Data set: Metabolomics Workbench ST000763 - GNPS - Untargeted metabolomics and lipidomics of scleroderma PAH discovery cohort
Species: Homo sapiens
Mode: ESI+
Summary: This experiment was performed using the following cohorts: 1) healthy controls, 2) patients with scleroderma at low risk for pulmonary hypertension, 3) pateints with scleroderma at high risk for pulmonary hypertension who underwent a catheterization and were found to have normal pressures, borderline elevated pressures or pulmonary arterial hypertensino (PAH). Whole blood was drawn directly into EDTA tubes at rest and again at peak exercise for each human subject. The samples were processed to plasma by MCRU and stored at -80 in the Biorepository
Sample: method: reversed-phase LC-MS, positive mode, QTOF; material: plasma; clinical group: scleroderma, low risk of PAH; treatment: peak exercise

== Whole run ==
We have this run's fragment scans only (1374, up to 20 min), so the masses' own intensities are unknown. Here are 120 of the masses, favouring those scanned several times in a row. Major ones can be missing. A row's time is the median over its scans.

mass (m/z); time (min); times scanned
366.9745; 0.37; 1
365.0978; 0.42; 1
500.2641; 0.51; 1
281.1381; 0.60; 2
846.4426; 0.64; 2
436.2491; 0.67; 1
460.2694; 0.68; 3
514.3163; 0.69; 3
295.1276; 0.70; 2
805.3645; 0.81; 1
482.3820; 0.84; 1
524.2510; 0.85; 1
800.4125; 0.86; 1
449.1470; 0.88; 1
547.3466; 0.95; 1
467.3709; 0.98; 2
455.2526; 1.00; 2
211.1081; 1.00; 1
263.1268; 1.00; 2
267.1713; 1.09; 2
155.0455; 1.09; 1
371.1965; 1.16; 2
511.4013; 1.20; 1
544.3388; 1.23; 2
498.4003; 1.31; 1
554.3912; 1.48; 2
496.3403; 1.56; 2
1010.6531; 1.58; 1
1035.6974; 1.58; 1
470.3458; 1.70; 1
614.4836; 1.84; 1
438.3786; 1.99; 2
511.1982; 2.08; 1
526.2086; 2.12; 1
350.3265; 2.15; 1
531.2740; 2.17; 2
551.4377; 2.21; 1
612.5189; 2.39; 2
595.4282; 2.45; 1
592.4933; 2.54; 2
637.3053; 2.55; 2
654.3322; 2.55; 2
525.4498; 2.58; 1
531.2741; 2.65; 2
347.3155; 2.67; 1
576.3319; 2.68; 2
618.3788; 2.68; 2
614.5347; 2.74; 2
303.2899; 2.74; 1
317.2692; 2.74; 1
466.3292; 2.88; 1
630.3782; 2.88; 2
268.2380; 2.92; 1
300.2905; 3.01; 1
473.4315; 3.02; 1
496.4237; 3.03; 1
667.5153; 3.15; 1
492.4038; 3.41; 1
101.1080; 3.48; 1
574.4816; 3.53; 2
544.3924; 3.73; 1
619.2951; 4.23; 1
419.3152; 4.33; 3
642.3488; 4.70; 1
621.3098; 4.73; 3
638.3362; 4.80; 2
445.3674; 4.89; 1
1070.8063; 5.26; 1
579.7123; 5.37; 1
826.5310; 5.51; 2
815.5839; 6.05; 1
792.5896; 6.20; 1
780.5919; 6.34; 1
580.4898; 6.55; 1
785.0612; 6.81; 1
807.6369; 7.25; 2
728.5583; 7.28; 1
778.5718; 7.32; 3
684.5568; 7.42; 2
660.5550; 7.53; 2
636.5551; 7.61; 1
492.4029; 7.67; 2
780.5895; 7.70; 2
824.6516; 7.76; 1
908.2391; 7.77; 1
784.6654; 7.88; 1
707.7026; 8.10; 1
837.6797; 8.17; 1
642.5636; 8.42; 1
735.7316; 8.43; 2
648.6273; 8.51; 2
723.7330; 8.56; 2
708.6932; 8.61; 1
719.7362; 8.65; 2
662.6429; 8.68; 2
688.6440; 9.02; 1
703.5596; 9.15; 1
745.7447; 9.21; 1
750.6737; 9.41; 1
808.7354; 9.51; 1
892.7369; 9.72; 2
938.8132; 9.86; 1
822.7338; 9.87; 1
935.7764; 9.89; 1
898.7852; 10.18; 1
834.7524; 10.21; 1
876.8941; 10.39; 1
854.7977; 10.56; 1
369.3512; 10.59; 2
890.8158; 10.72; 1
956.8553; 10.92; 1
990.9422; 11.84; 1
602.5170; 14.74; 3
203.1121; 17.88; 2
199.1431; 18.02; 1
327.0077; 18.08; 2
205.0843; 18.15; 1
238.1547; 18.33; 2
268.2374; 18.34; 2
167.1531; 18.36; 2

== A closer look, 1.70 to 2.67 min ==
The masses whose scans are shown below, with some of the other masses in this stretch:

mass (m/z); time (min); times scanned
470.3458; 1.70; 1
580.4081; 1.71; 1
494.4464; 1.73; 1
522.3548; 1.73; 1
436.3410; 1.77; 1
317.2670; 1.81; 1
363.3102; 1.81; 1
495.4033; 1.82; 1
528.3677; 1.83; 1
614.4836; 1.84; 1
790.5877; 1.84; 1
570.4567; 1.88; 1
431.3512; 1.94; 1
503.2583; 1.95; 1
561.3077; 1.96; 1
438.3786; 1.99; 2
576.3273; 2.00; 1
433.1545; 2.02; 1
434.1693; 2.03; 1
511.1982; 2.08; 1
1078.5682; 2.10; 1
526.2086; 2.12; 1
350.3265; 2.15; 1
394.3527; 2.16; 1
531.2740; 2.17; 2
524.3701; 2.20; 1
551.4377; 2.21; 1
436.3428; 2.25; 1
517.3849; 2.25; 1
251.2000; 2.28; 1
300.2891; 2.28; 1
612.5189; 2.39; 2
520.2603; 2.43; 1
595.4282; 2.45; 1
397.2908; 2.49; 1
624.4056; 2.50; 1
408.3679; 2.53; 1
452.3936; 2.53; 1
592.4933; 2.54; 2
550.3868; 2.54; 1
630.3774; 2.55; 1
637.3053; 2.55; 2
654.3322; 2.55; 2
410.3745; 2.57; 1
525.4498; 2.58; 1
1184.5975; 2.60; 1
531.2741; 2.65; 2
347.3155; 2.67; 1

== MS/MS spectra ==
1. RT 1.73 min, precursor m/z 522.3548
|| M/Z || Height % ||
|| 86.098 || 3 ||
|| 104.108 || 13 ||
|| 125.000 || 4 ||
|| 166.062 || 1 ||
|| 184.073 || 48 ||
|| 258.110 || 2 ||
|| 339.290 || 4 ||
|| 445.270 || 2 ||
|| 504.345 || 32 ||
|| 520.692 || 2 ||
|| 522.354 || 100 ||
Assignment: lysophosphatidylcholine; LPC 18:1; C26H52NO7P; [M+H]+.
Annotated peaks: 522.354 C26H53NO7P+ precursor; 504.345 C26H51NO6P+; 445.270 C23H42O6P+; 339.290 C21H39O3+; 258.110 C8H21NO6P+; 184.073 C5H15NO4P+; 125.000 C2H6O4P+; 104.108 C5H14NO+

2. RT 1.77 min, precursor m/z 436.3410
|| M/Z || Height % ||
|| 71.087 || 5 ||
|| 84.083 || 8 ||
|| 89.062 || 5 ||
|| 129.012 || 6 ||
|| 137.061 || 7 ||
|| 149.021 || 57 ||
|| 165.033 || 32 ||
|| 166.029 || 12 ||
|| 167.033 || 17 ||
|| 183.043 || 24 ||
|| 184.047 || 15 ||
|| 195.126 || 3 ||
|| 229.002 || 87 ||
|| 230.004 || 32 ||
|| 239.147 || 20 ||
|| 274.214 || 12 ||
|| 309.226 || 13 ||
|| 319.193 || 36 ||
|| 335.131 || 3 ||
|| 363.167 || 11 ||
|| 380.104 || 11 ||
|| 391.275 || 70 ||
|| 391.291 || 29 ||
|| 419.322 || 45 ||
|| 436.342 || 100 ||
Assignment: Ion formula probably C26H46NO4+.

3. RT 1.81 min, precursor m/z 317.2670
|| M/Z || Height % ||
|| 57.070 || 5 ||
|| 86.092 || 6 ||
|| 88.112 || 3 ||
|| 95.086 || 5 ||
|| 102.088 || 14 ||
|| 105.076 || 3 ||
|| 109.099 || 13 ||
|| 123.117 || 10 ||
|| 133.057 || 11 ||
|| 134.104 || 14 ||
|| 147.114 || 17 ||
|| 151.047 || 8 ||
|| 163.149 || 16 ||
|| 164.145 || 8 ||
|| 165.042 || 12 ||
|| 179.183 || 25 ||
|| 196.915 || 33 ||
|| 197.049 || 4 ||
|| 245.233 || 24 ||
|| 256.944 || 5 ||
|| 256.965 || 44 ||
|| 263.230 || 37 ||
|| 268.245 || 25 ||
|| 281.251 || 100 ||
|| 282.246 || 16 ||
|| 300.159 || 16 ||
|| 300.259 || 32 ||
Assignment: Not annotated.

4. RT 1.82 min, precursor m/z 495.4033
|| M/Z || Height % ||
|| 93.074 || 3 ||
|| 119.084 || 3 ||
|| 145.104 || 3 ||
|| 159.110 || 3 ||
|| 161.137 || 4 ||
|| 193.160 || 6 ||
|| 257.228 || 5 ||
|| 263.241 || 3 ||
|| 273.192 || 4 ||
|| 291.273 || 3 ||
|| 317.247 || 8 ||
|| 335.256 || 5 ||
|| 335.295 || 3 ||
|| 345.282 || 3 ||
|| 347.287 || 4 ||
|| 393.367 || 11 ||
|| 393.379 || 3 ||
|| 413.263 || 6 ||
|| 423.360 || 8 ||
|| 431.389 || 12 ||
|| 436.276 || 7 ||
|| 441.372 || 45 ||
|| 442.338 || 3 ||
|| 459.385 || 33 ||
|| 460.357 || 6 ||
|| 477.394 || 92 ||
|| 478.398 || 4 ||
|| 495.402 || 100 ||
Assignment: Ion C30H55O5+, likely [M+H]+ of C30H54O5; structure open.
Annotated peaks: 495.402 C30H55O5+ precursor; 477.394 C30H53O4+; 459.385 C30H51O3+; 441.372 C30H49O2+; 431.389 C29H51O2+; 423.360 C30H47O+; 335.256 C21H35O3+; 257.228 C19H29+

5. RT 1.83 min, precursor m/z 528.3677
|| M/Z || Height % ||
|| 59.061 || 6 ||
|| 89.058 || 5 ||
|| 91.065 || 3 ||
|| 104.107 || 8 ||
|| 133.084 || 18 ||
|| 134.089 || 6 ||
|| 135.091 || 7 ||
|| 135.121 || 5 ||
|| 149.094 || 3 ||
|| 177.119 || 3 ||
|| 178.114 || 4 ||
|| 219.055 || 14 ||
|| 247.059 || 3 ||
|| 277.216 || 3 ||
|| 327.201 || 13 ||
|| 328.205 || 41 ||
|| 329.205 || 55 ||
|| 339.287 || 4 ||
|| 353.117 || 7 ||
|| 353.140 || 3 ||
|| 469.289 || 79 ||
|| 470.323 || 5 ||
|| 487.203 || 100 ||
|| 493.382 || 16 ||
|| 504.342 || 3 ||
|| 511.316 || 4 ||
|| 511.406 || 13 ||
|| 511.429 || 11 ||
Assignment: Fragments with one fitting formula: 135.091 C8H11N2+, 104.107 C5H14NO+, 59.061 C2H7N2+.

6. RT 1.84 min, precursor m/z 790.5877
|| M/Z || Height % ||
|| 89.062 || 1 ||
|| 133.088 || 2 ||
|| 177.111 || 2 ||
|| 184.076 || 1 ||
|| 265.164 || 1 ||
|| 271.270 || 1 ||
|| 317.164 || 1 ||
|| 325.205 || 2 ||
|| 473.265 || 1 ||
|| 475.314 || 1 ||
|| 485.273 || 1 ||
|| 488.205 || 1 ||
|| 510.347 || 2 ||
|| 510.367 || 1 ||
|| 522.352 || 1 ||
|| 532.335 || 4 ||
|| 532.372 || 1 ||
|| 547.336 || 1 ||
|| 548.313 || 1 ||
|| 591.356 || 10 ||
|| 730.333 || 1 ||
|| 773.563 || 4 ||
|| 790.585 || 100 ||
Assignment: Ion formula probably C39H84NO14+. This spectrum alone may not be enough to confirm it.
Annotated peaks: 790.585 C39H84NO14+ precursor; 773.563 C39H81O14+; 591.356 C26H55O14+; 547.336 C24H51O13+; 532.335 C23H50NO12+; 325.205 C21H27NO2+•; 265.164 C12H25O6+; 184.076 C12H10NO+; 177.111 C8H17O4+

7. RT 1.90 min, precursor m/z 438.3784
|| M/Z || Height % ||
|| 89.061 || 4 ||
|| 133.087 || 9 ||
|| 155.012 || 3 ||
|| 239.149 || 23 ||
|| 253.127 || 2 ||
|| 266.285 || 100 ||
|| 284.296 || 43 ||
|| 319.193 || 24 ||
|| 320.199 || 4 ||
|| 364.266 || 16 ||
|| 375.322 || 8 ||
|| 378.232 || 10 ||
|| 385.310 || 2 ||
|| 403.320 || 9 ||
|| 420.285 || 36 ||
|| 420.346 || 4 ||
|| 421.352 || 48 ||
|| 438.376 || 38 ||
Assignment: Composition C23H52NO6+; not identified further. A better scan would help confirm this.

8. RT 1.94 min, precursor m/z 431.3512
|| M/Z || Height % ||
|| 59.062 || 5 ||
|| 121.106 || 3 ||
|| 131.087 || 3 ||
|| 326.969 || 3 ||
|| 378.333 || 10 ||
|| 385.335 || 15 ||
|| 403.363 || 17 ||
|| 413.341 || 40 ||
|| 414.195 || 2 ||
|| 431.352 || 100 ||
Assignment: Composition C28H47O3+; not identified further. Possibly formed in the source.

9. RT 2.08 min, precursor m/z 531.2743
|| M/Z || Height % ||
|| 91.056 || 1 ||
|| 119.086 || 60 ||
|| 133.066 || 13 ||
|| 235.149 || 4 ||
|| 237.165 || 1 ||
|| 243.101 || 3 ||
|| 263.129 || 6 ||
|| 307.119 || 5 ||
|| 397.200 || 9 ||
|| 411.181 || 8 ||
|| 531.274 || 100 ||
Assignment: Ion formula probably C33H39O6+. Another ion of the same compound would help confirm this.
Annotated peaks: 531.274 C33H39O6+ precursor; 411.181 C24H27O6+; 397.200 C24H29O5+; 307.119 C16H19O6+; 263.129 C15H19O4+; 243.101 C15H15O3+; 235.149 C18H19+; 133.066 C9H9O+; 119.086 C9H11+

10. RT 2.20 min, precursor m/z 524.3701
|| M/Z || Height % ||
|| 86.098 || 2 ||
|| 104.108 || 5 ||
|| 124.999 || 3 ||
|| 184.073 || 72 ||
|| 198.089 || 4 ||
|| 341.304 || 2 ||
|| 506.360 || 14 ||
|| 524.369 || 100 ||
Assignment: Level 3: LPC 18:0 | C26H54NO7P | [M+H]+. Branching and the place of the chain on the backbone are not determined.
Annotated peaks: 524.369 C26H55NO7P+ precursor; 506.360 C26H53NO6P+; 198.089 C6H17NO4P+; 184.073 C5H15NO4P+; 124.999 C2H6O4P+; 104.108 C5H14NO+

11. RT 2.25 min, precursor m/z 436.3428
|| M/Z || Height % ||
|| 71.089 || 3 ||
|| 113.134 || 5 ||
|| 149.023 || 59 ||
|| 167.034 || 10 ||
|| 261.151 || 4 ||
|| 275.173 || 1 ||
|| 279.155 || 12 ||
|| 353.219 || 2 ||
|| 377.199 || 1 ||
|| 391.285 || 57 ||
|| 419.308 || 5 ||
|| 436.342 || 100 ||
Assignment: Ion C26H46NO4+, likely [M+NH4]+ of C26H42O4; structure open.
Annotated peaks: 436.342 C26H46NO4+ precursor; 391.285 C24H39O4+; 167.034 C8H7O4+; 149.023 C8H5O3+

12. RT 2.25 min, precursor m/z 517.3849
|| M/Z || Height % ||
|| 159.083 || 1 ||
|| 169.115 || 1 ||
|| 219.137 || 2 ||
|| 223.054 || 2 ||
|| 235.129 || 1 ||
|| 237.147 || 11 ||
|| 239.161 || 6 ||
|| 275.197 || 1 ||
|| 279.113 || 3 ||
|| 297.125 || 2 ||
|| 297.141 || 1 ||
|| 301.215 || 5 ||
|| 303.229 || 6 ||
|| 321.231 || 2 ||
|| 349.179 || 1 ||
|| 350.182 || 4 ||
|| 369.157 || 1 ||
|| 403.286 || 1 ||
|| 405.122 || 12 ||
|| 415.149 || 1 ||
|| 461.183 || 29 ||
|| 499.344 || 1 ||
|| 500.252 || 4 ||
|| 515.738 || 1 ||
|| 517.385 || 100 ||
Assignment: Ion formula probably C30H54NaO5+.

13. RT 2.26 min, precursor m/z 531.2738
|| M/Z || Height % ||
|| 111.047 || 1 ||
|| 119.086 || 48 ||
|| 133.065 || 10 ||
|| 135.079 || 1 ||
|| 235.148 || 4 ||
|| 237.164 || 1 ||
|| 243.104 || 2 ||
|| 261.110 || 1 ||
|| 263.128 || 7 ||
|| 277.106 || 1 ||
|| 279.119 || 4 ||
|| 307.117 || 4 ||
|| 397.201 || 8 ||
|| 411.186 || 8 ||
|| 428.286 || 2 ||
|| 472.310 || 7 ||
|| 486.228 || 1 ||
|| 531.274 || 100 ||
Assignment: Ion formula probably C33H39O6+. Another ion of the same compound would help confirm this.
Annotated peaks: 531.274 C33H39O6+ precursor; 397.201 C24H29O5+; 307.117 C16H19O6+; 263.128 C15H19O4+; 235.148 C18H19+; 133.065 C9H9O+; 119.086 C9H11+

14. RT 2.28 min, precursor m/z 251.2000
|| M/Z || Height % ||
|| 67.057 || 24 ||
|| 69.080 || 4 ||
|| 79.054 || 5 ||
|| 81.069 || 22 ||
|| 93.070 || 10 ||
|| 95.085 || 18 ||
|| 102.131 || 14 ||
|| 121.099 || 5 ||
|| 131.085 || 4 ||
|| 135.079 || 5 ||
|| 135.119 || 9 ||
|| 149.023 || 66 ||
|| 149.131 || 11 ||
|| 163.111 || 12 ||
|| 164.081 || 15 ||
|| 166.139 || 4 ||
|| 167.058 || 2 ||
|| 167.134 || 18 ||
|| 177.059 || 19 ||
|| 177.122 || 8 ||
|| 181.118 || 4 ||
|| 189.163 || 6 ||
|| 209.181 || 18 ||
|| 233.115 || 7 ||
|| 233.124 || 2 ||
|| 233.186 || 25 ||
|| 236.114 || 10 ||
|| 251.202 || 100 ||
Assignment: Ion C16H27O2+, likely [M+H]+ of C16H26O2; structure open.

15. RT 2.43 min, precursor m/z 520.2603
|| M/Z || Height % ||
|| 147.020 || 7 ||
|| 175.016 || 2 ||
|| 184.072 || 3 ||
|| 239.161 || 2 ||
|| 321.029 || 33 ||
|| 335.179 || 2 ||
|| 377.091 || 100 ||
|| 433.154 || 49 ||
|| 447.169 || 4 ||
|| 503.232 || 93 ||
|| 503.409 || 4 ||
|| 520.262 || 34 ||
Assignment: Tentative formulas, best first: C28H39N3NaO3S+ 0.20.

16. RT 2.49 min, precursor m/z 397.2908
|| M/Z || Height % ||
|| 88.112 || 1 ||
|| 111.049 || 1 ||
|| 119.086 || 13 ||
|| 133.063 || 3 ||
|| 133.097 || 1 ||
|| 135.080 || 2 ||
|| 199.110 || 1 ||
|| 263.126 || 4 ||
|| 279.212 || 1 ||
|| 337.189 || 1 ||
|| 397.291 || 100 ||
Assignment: Ion C21H42NaO5+, likely [M+Na]+ of C21H42O5; structure open. Another ion of the same compound would help confirm this.
Annotated peaks: 397.291 C21H42NaO5+ precursor; 135.080 C9H11O+; 119.086 C9H11+

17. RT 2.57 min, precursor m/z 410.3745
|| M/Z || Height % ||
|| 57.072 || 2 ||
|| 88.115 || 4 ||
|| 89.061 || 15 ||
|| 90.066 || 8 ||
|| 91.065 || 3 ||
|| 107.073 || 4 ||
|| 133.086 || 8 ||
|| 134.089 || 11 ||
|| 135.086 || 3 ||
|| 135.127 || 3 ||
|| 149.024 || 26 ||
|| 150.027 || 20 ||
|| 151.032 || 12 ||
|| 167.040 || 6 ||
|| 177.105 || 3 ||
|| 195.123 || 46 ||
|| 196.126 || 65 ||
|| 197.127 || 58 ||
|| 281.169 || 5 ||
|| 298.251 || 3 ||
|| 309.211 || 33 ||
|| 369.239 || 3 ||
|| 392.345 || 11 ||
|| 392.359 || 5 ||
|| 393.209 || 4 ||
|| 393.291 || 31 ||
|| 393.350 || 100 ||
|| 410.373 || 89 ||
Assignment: Ion formula probably C22H50NO5+. The selected precursor is its M+2 isotope peak.

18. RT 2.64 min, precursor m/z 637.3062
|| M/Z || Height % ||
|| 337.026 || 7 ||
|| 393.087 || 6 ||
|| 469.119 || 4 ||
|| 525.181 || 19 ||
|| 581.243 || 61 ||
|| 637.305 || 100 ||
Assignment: Ion formula probably C33H51O8P2+. Another ion of the same compound would help confirm this.
Annotated peaks: 637.305 C33H51O8P2+ precursor; 581.243 C29H43O8P2+; 525.181 C25H35O8P2+; 469.119 C21H27O8P2+; 393.087 C15H23O8P2+

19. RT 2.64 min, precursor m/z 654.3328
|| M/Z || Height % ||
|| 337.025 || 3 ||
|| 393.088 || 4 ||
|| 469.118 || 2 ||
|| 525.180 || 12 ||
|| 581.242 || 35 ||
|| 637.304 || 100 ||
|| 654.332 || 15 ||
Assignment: Tentatively CC(C)(C)c1ccc(OP2(=O)OCC3(CO2)COP(=O)(Oc2ccc(C(C)(C)C)cc2C(C)(C)C)OC3)c(C(C)(C)C)c1 (C33H50O8P2, [M+NH4]+).
Annotated peaks: 654.332 C33H54NO8P2+ precursor; 637.304 C33H51O8P2+; 581.242 C29H43O8P2+; 525.180 C25H35O8P2+
Ranked candidates for C33H50O8P2 [M+NH4]+: CC(C)(C)c1ccc(OP2(=O)OCC3(CO2)COP(=O)(Oc2ccc(C(C)(C)C)cc2C(C)(C)C)OC3)c(C(C)(C)C)c1: 0.63; none of these: 0.37

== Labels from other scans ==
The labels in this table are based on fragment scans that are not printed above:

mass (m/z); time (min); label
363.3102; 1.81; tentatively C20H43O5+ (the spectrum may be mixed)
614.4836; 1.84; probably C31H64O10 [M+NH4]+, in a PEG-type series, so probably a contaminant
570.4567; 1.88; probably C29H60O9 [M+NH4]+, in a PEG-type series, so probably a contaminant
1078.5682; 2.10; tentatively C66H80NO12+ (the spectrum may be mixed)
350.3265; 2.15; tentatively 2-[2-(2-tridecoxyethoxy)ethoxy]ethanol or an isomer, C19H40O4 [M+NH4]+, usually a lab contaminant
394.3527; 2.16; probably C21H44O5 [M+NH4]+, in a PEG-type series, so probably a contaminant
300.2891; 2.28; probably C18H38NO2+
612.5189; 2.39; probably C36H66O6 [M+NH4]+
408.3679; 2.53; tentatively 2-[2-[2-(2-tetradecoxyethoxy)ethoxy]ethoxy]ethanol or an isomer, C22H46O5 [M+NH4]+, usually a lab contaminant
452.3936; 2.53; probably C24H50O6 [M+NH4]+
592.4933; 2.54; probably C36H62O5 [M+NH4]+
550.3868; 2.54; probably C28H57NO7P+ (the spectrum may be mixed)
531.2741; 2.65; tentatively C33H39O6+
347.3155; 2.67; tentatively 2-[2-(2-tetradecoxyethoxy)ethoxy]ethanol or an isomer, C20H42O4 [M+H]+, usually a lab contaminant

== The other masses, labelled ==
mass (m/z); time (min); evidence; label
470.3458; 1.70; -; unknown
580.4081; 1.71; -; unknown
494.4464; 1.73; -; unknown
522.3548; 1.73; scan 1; LPC 18:1, C26H52NO7P [M+H]+
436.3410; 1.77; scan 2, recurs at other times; tentatively C26H46NO4+ (perhaps background, or a peak's tail)
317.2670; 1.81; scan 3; unknown
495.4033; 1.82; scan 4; probably C30H54O5 [M+H]+
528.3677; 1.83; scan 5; unknown
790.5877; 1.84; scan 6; tentatively C39H84NO14+
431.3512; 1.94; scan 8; probably C28H47O3+
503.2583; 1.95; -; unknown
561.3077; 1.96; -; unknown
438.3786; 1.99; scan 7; probably C23H52NO6+, in a PEG-type series, so probably a contaminant
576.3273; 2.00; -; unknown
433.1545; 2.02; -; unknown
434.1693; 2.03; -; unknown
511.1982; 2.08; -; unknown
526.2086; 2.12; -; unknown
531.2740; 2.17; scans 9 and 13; tentatively C33H39O6+
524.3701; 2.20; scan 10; LPC 18:0, C26H54NO7P [M+H]+
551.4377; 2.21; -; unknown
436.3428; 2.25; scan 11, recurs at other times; probably C26H42O4 [M+NH4]+ (perhaps background, or a peak's tail)
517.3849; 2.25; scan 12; tentatively C30H54NaO5+
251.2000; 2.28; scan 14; probably C16H26O2 [M+H]+
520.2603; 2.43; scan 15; unknown
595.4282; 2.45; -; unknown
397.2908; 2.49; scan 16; probably C21H42O5 [M+Na]+
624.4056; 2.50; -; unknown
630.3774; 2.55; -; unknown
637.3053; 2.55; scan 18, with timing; probably [M+H]+ of the molecule that gives 654.3322 (C33H50O8P2), usually a lab contaminant
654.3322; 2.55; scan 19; tentatively CC(C)(C)c1ccc(OP2(=O)OCC3(CO2)COP(=O)(Oc2ccc(C(C)(C)C)cc2C(C)(C)C)OC3)c(C(C)(C)C)c1, C33H50O8P2 [M+NH4]+, usually a lab contaminant
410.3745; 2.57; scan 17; perhaps an isotope peak of C22H50NO5+
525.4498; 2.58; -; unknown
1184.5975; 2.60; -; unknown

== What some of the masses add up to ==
- At 2.55 min, 2 masses probably come from one molecule, tentatively CC(C)(C)c1ccc(OP2(=O)OCC3(CO2)COP(=O)(Oc2ccc(C(C)(C)C)cc2C(C)(C)C)OC3)c(C(C)(C)C)c1 (C33H50O8P2), usually a lab contaminant: 654.3322 [M+NH4]+ and 637.3053 [M+H]+.